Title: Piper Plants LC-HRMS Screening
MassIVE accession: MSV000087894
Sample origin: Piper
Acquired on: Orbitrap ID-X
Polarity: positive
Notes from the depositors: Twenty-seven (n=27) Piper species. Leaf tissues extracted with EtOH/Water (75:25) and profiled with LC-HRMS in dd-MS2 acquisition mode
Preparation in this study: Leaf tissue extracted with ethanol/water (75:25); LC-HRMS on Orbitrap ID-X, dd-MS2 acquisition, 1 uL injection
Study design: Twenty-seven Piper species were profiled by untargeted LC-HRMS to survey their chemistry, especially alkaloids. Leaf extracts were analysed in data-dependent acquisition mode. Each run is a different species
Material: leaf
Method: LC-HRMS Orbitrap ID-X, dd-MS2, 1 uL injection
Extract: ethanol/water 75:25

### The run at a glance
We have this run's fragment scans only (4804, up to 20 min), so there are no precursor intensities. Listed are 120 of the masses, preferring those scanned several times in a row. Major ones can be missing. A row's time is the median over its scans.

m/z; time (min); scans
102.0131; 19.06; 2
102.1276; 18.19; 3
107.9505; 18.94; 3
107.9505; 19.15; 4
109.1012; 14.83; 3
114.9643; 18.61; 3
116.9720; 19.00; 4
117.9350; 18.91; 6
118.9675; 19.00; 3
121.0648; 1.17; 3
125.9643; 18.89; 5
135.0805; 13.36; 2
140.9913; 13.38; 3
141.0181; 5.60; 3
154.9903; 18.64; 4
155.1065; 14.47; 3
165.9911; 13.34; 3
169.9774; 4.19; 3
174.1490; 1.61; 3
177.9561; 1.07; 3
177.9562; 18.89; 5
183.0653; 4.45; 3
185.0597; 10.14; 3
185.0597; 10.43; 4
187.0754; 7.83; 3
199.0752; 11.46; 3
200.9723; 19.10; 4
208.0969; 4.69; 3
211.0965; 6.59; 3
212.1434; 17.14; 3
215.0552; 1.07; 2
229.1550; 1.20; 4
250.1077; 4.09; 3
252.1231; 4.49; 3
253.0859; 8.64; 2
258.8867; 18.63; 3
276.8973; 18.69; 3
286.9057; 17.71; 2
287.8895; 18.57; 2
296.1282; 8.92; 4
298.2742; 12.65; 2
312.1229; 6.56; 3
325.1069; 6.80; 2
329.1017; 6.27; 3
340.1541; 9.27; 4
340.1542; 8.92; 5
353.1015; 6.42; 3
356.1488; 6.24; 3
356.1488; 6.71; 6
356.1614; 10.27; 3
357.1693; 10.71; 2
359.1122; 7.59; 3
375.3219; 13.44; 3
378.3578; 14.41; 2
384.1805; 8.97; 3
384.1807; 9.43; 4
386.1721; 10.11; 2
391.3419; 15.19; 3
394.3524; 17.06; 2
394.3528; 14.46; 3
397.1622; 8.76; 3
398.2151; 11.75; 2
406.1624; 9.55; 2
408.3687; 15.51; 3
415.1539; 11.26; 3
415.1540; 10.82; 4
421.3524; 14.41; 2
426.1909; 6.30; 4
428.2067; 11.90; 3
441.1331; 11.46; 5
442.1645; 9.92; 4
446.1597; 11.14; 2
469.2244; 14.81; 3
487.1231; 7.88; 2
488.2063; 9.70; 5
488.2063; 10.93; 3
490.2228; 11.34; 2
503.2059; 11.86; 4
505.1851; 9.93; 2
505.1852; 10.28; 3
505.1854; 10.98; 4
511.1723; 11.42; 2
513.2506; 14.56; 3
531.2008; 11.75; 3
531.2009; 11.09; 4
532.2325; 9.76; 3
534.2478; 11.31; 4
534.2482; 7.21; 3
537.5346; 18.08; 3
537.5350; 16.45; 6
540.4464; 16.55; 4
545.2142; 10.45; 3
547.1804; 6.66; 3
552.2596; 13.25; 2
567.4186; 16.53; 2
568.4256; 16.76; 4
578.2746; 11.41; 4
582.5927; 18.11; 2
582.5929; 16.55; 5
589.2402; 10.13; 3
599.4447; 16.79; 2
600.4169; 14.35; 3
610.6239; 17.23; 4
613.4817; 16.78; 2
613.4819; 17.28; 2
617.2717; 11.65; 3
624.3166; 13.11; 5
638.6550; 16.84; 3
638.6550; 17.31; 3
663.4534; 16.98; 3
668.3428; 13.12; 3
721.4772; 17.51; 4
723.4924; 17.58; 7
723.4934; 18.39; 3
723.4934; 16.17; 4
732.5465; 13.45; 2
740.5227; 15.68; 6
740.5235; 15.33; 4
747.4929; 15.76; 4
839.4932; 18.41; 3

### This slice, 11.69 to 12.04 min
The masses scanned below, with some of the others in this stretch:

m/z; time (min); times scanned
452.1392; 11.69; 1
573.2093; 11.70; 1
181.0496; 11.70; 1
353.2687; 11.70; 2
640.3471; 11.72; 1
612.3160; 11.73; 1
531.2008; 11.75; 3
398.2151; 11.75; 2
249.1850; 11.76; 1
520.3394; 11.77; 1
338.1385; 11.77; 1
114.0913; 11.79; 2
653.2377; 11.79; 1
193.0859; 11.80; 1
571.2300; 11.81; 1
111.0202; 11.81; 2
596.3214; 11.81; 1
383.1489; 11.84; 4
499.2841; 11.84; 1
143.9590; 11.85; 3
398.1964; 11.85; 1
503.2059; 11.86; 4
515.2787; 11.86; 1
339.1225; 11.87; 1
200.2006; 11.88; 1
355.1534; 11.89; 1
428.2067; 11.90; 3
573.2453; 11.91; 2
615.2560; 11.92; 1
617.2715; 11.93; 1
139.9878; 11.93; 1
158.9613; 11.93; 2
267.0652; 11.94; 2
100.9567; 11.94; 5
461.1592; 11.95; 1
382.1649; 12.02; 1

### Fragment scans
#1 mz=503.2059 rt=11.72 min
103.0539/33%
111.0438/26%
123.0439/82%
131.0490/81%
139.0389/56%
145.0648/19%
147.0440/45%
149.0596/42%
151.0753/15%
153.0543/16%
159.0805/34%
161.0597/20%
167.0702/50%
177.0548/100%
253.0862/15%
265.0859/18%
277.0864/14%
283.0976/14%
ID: Fragments with one fitting formula: 167.0702 C9H11O3+, 153.0543 C8H9O3+, 151.0753 C9H11O2+, 139.0389 C7H7O3+, 123.0439 C7H7O2+, 111.0438 C6H7O2+, 103.0539 C8H7+. No formula scored well. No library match.

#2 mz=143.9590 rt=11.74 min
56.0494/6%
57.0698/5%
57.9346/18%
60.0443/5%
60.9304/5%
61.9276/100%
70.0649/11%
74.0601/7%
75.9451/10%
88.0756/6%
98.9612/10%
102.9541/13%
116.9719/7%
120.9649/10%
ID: Reads as inorganic or metal-containing ion. Confidence 0.80.

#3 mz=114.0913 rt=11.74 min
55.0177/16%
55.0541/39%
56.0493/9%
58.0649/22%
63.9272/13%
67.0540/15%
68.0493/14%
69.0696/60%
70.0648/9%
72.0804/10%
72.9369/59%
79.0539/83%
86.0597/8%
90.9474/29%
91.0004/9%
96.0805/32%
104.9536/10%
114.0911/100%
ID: Ion C6H12NO+, likely [M+H]+ of C6H11NO; structure open. Confidence 0.79.
Assigned peaks: 55.0177 C3H3O+ loss of C3H9N; 55.0541 C4H7+ loss of C2H5NO; 56.0493 C3H6N+ loss of C3H6O; 58.0649 C3H8N+ loss of C3H4O; 67.0540 C5H7+ loss of CH5NO; 68.0493 C4H6N+ loss of C2H6O; 69.0696 C5H9+ loss of CH3NO; 70.0648 C4H8N+ loss of C2H4O; 72.0804 C4H10N+ loss of C2H2O; 79.0539 C6H7+ loss of H2O + NH3; 86.0597 C4H8NO+ loss of C2H4; 96.0805 C6H10N+ loss of H2O; 114.0911 precursor
Ranked candidates: Caprolactam, OC1=NCCCCC1 as [M+H]+, p=12%; Aminocaproic acid, NCCCCCC(=O)O as [M+H-H2O]+, p=4%; Leucine, CC(C)CC(N)C(=O)O as [M+H-H2O]+, p=4%; 3-iminohexan-2-one, CCCC(=N)C(C)=O as [M+H]+, p=3%; not listed, p=77%

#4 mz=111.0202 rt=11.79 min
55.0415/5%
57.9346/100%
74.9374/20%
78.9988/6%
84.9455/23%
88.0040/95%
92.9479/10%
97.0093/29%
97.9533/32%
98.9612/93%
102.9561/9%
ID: Reads as inorganic or metal-containing ion. Confidence 0.80.

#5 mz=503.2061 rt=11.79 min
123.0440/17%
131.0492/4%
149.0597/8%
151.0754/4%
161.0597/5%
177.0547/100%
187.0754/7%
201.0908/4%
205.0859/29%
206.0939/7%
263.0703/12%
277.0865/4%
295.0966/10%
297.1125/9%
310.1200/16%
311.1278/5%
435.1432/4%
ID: Best ion formula, uncertain: C30H31O7+. Confidence 0.58.
Assigned peaks: 123.0440 C7H7O2+; 131.0492 C9H7O+; 149.0597 C9H9O2+; 151.0754 C9H11O2+; 161.0597 C10H9O2+; 177.0547 C10H9O3+; 187.0754 C12H11O2+; 201.0908 C13H13O2+; 205.0859 C12H13O3+; 263.0703 C17H11O3+; 295.0966 C18H15O4+; 310.1200 C19H18O4+•; 311.1278 C19H19O4+ loss of C11H12O3; 435.1432 C25H23O7+ loss of C5H8

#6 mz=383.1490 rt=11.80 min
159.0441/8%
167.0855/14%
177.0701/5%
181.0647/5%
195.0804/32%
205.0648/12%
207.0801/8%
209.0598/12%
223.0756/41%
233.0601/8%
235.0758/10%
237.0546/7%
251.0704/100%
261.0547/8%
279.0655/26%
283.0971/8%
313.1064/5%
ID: Ion C22H23O6+, likely [M+H]+ of C22H22O6; structure open. Confidence 0.83.
Assigned peaks: 159.0441 C10H7O2+; 167.0855 C13H11+; 177.0701 C14H9+; 181.0647 C13H9O+; 195.0804 C14H11O+ loss of C8H12O5; 205.0648 C15H9O+ loss of C7H14O5; 207.0801 C15H11O+ loss of C7H12O5; 209.0598 C14H9O2+ loss of C8H14O4; 223.0756 C15H11O2+ loss of C7H12O4; 233.0601 C16H9O2+ loss of C6H14O4; 237.0546 C15H9O3+ loss of C7H14O3; 251.0704 C16H11O3+ loss of C6H12O3; 279.0655 C17H11O4+ loss of C5H12O2; 313.1064 C18H17O5+ loss of C4H6O

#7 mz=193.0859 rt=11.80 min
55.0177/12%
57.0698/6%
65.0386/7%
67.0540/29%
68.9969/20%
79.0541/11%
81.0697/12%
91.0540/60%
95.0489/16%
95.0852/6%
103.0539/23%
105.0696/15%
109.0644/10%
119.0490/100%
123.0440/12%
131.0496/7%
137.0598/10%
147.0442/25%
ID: Ion C11H13O3+, likely [M+H]+ of C11H12O3; structure open. Confidence 0.70.
Assigned peaks: 55.0177 C3H3O+ loss of C8H10O2; 57.0698 C4H9+ loss of C7H4O3; 65.0386 C5H5+ loss of C6H8O3; 67.0540 C5H7+ loss of C6H6O3; 68.9969 C3HO2+ loss of C8H12O; 79.0541 C6H7+ loss of C5H6O3; 81.0697 C6H9+ loss of C5H4O3; 91.0540 C7H7+ loss of C4H6O3; 95.0489 C6H7O+ loss of C5H6O2; 95.0852 C7H11+ loss of C4H2O3; 103.0539 C8H7+ loss of C3H6O3; 105.0696 C8H9+ loss of C3H4O3; 109.0644 C7H9O+ loss of C4H4O2; 119.0490 C8H7O+ loss of C3H6O2; 123.0440 C7H7O2+ loss of C4H6O; 131.0496 C9H7O+ loss of C2H6O2; 137.0598 C8H9O2+ loss of C3H4O; 147.0442 C9H7O2+ loss of C2H6O

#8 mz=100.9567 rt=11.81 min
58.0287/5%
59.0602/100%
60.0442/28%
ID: No formula scored well. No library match.

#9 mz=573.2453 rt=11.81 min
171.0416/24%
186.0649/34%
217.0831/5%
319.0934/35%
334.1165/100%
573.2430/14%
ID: Best ion formula, uncertain: C32H38NaO8+. Confidence 0.57.
Assigned peaks: 171.0416 C9H8NaO2+; 186.0649 C10H11NaO2+•; 217.0831 C11H14NaO3+; 319.0934 C18H16NaO4+; 334.1165 C19H19NaO4+•; 573.2430 precursor

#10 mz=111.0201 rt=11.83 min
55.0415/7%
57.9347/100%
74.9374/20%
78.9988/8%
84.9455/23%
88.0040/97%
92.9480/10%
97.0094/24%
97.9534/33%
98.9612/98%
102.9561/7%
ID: Reads as inorganic or metal-containing ion. Confidence 0.80.

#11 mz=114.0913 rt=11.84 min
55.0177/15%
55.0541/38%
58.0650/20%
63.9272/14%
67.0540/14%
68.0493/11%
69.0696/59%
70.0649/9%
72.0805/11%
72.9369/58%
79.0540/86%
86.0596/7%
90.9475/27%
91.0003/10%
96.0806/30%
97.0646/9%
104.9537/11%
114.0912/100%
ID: Ion C6H12NO+, likely [M+H]+ of C6H11NO; structure open. Confidence 0.79.
Assigned peaks: 55.0177 C3H3O+ loss of C3H9N; 55.0541 C4H7+ loss of C2H5NO; 58.0650 C3H8N+ loss of C3H4O; 67.0540 C5H7+ loss of CH5NO; 68.0493 C4H6N+ loss of C2H6O; 69.0696 C5H9+ loss of CH3NO; 70.0649 C4H8N+ loss of C2H4O; 72.0805 C4H10N+ loss of C2H2O; 79.0540 C6H7+ loss of H2O + NH3; 86.0596 C4H8NO+ loss of C2H4; 96.0806 C6H10N+ loss of H2O; 97.0646 C6H9O+ loss of NH3; 114.0912 precursor
Ranked candidates: Caprolactam, OC1=NCCCCC1 as [M+H]+, p=12%; Aminocaproic acid, NCCCCCC(=O)O as [M+H-H2O]+, p=4%; Leucine, CC(C)CC(N)C(=O)O as [M+H-H2O]+, p=4%; 3-iminohexan-2-one, CCCC(=N)C(C)=O as [M+H]+, p=3%; not listed, p=77%

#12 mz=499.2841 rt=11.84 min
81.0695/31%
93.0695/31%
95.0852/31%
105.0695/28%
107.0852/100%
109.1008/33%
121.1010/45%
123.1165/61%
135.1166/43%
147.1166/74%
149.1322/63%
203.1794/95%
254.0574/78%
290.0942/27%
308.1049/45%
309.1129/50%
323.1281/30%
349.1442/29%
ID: Fragments with one fitting formula: 149.1322 C11H17+, 147.1166 C11H15+, 135.1166 C10H15+, 123.1165 C9H15+, 121.1010 C9H13+, 109.1008 C8H13+, 107.0852 C8H11+, 105.0695 C8H9+, 95.0852 C7H11+, 93.0695 C7H9+, 81.0695 C6H9+. No formula scored well. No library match.

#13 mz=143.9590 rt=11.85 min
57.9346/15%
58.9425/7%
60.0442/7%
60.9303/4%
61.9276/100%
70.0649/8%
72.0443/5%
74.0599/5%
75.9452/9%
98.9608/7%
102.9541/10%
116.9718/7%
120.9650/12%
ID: Reads as inorganic or metal-containing ion. Confidence 0.80.

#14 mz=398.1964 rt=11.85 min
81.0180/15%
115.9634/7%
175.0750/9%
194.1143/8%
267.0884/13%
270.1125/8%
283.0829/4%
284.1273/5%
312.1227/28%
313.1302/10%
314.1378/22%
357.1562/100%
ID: Best ion formula, uncertain: C23H28NO5+. Confidence 0.52.
Assigned peaks: 175.0750 C11H11O2+; 267.0884 C16H13NO3+•; 270.1125 C16H16NO3+ loss of C7H12O2; 284.1273 C17H18NO3+ loss of C6H10O2; 312.1227 C18H18NO4+ loss of C5H10O; 313.1302 C18H19NO4+•; 314.1378 C18H20NO4+ loss of C5H8O; 357.1562 C20H23NO5+•
Ranked candidates for C23H27NO5 [M+H]+: Octaverine, CCOc1cc(-c2nccc3cc(OC)c(OC)cc23)cc(OCC)c1OCC, p=29%; not listed, p=71%

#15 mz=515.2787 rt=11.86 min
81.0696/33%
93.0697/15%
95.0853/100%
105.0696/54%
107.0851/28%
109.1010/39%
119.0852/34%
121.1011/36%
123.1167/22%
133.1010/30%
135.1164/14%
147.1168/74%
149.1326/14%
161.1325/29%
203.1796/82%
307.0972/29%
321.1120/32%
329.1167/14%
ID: Tentative formulas, best first: C33H39O5+, score 0.79. If C33H39O5+: peaks explained: 329.1167 C22H17O3+, 321.1120 C20H17O4+, 203.1796 C15H23+, 161.1325 C12H17+, 149.1326 C11H17+, 147.1168 C11H15+, 135.1164 C10H15+, 133.1010 C10H13+, 123.1167 C9H15+, 121.1011 C9H13+, 119.0852 C9H11+, 109.1010 C8H13+, 107.0851 C8H11+, 105.0696 C8H9+, 95.0853 C7H11+, 93.0697 C7H9+, 81.0696 C6H9+. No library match.

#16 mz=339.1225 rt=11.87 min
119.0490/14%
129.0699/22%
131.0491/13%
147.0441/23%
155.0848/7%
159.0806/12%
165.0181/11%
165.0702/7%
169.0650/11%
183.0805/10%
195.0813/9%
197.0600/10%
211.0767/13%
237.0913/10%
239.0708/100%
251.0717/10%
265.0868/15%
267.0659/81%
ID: Ion C20H19O5+, likely [M+H]+ of C20H18O5; structure open.

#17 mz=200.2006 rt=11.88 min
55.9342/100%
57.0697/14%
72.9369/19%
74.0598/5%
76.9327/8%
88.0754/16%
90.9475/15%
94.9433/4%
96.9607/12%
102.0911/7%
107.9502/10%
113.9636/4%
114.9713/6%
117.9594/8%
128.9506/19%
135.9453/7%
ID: Ion C12H26NO+, likely [M+H]+ of C12H25NO; structure open. Some main peaks are unassigned, so the spectrum may be mixed.

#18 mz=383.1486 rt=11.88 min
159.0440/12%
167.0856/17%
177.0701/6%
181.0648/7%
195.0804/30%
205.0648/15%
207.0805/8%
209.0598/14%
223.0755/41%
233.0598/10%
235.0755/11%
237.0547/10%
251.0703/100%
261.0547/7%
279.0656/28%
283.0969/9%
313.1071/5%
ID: Ion C22H23O6+, likely [M+H]+ of C22H22O6; structure open. Confidence 0.83.
Assigned peaks: 159.0440 C10H7O2+; 167.0856 C13H11+; 177.0701 C14H9+; 181.0648 C13H9O+; 195.0804 C14H11O+ loss of C8H12O5; 205.0648 C15H9O+ loss of C7H14O5; 207.0805 C15H11O+ loss of C7H12O5; 209.0598 C14H9O2+ loss of C8H14O4; 223.0755 C15H11O2+ loss of C7H12O4; 233.0598 C16H9O2+ loss of C6H14O4; 235.0755 C16H11O2+ loss of C6H12O4; 237.0547 C15H9O3+ loss of C7H14O3; 251.0703 C16H11O3+ loss of C6H12O3; 313.1071 C18H17O5+ loss of C4H6O

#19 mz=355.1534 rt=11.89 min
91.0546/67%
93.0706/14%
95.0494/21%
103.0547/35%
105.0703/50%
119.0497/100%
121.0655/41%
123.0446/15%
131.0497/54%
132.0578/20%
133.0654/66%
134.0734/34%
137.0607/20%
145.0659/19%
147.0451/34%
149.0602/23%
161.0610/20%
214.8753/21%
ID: Best ion formula, uncertain: C21H23O5+. This scan alone may not settle the call. Confidence 0.85.
Assigned peaks: 91.0546 C7H7+; 93.0706 C7H9+; 95.0494 C6H7O+; 103.0547 C8H7+; 105.0703 C8H9+; 119.0497 C8H7O+; 121.0655 C8H9O+; 123.0446 C7H7O2+; 131.0497 C9H7O+; 133.0654 C9H9O+; 149.0602 C9H9O2+

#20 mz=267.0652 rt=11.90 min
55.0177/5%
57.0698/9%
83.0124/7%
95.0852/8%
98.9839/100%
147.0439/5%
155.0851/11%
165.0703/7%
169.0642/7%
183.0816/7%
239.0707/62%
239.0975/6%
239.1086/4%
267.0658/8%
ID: Best ion formula, uncertain: C16H11O4+. Some main peaks are unassigned, so the spectrum may be mixed.

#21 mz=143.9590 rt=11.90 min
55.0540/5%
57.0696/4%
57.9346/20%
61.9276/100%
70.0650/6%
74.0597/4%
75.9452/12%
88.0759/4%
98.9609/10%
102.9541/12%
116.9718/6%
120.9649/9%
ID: Reads as inorganic or metal-containing ion. Confidence 0.80.

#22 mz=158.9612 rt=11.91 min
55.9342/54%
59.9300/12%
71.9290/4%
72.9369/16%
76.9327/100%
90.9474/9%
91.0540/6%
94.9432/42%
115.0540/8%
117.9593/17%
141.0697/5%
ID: Reads as inorganic or metal-containing ion. Confidence 0.80.

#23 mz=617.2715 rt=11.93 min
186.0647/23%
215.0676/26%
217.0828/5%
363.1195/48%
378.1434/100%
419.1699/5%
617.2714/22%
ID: Ion C34H42NaO9+, likely [M+Na]+ of C34H42O9; structure open. Confidence 0.74.
Assigned peaks: 186.0647 C10H11NaO2+•; 215.0676 C11H12NaO3+; 217.0828 C11H14NaO3+; 363.1195 C20H20NaO5+; 378.1434 C21H23NaO5+•; 419.1699 C22H27O8+ loss of C12H15NaO; 617.2714 precursor

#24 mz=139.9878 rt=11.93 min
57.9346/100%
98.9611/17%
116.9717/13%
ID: Reads as inorganic or metal-containing ion. Confidence 0.80.

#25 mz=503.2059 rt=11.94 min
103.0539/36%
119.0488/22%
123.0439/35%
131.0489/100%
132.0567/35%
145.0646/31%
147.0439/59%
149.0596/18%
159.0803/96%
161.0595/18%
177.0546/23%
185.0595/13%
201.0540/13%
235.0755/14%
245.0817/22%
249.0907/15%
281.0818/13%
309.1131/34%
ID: Fragments with one fitting formula: 123.0439 C7H7O2+, 103.0539 C8H7+. No formula scored well. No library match.

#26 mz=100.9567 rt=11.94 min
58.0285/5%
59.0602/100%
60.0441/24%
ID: No formula scored well. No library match.

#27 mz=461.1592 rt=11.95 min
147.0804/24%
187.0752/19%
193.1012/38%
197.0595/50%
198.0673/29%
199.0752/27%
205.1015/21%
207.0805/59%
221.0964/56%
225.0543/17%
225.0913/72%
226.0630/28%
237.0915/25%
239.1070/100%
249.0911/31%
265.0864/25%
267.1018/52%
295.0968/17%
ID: Ion C27H25O7+, likely [M+H]+ of C27H24O7; structure open. Confidence 0.78.
Assigned peaks: 147.0804 C10H11O+; 187.0752 C12H11O2+; 193.1012 C15H13+; 197.0595 C13H9O2+; 198.0673 C13H10O2+•; 199.0752 C13H11O2+; 205.1015 C16H13+; 207.0805 C15H11O+; 221.0964 C16H13O+; 225.0543 C14H9O3+; 225.0913 C15H13O2+; 239.1070 C16H15O2+; 249.0911 C17H13O2+; 267.1018 C17H15O3+ loss of C10H10O4

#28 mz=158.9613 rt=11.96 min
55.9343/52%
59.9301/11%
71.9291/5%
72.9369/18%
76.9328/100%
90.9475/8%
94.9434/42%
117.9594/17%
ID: Reads as salt cluster ion. Confidence 0.80.

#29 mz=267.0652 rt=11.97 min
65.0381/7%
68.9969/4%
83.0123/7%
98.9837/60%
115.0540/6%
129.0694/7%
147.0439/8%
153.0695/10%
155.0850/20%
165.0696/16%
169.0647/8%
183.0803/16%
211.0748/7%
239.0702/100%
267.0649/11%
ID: Best ion formula, uncertain: C16H11O4+. Confidence 0.58.
Assigned peaks: 65.0381 C5H5+; 68.9969 C3HO2+ loss of C13H10O2; 83.0123 C4H3O2+ loss of C12H8O2; 115.0540 C9H7+ loss of C7H4O4; 147.0439 C9H7O2+ loss of C7H4O2; 153.0695 C12H9+ loss of C4H2O4; 165.0696 C13H9+ loss of C3H2O4; 169.0647 C12H9O+ loss of C4H2O3; 183.0803 C13H11O+ loss of C3O3; 211.0748 C14H11O2+ loss of C2O2; 239.0702 C15H11O3+ loss of CO; 267.0649 precursor

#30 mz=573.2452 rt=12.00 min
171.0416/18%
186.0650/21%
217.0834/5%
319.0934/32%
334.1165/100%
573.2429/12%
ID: Best ion formula, uncertain: C32H38NaO8+. Confidence 0.57.
Assigned peaks: 171.0416 C9H8NaO2+; 186.0650 C10H11NaO2+•; 217.0834 C11H14NaO3+; 319.0934 C18H16NaO4+; 334.1165 C19H19NaO4+•; 573.2429 precursor

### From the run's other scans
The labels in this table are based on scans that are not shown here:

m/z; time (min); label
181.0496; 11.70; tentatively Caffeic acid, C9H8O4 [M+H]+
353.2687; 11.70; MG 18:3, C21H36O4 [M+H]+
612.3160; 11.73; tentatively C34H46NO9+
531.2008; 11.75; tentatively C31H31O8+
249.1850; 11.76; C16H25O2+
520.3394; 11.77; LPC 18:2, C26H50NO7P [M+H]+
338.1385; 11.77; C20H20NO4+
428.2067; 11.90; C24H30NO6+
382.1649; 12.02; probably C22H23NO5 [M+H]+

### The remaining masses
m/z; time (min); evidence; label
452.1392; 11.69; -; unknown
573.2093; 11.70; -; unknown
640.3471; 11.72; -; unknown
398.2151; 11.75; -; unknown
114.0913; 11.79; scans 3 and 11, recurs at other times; probably C6H11NO [M+H]+ (perhaps background, or a peak's tail)
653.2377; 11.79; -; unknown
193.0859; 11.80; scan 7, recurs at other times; probably C11H12O3 [M+H]+ (perhaps background, or a peak's tail)
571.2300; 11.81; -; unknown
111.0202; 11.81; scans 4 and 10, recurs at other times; probably an inorganic or metal-containing ion (perhaps background, or a peak's tail)
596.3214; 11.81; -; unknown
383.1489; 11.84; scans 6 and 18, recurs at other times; probably C22H22O6 [M+H]+ (perhaps background, or a peak's tail)
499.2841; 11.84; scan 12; unknown
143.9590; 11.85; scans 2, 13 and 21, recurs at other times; probably an inorganic or metal-containing ion (perhaps background, or a peak's tail)
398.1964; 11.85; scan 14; tentatively C23H28NO5+
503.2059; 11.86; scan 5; tentatively C30H31O7+
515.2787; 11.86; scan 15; unknown
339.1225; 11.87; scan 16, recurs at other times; probably C20H18O5 [M+H]+ (perhaps background, or a peak's tail)
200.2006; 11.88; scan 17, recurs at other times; probably C12H25NO [M+H]+ (the spectrum may be mixed) (perhaps background, or a peak's tail)
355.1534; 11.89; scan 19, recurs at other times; tentatively C21H23O5+ (perhaps background, or a peak's tail)
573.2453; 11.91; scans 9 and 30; tentatively C32H38NaO8+
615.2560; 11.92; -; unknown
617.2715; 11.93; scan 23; probably C34H42O9 [M+Na]+
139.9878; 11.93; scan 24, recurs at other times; probably an inorganic or metal-containing ion (perhaps background, or a peak's tail)
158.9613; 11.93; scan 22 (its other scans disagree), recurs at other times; probably an inorganic or metal-containing ion (perhaps background, or a peak's tail)
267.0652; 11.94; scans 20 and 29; tentatively C16H11O4+ (the spectrum may be mixed)
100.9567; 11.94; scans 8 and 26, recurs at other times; unknown (perhaps background, or a peak's tail)
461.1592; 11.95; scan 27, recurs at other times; probably C27H24O7 [M+H]+ (perhaps background, or a peak's tail)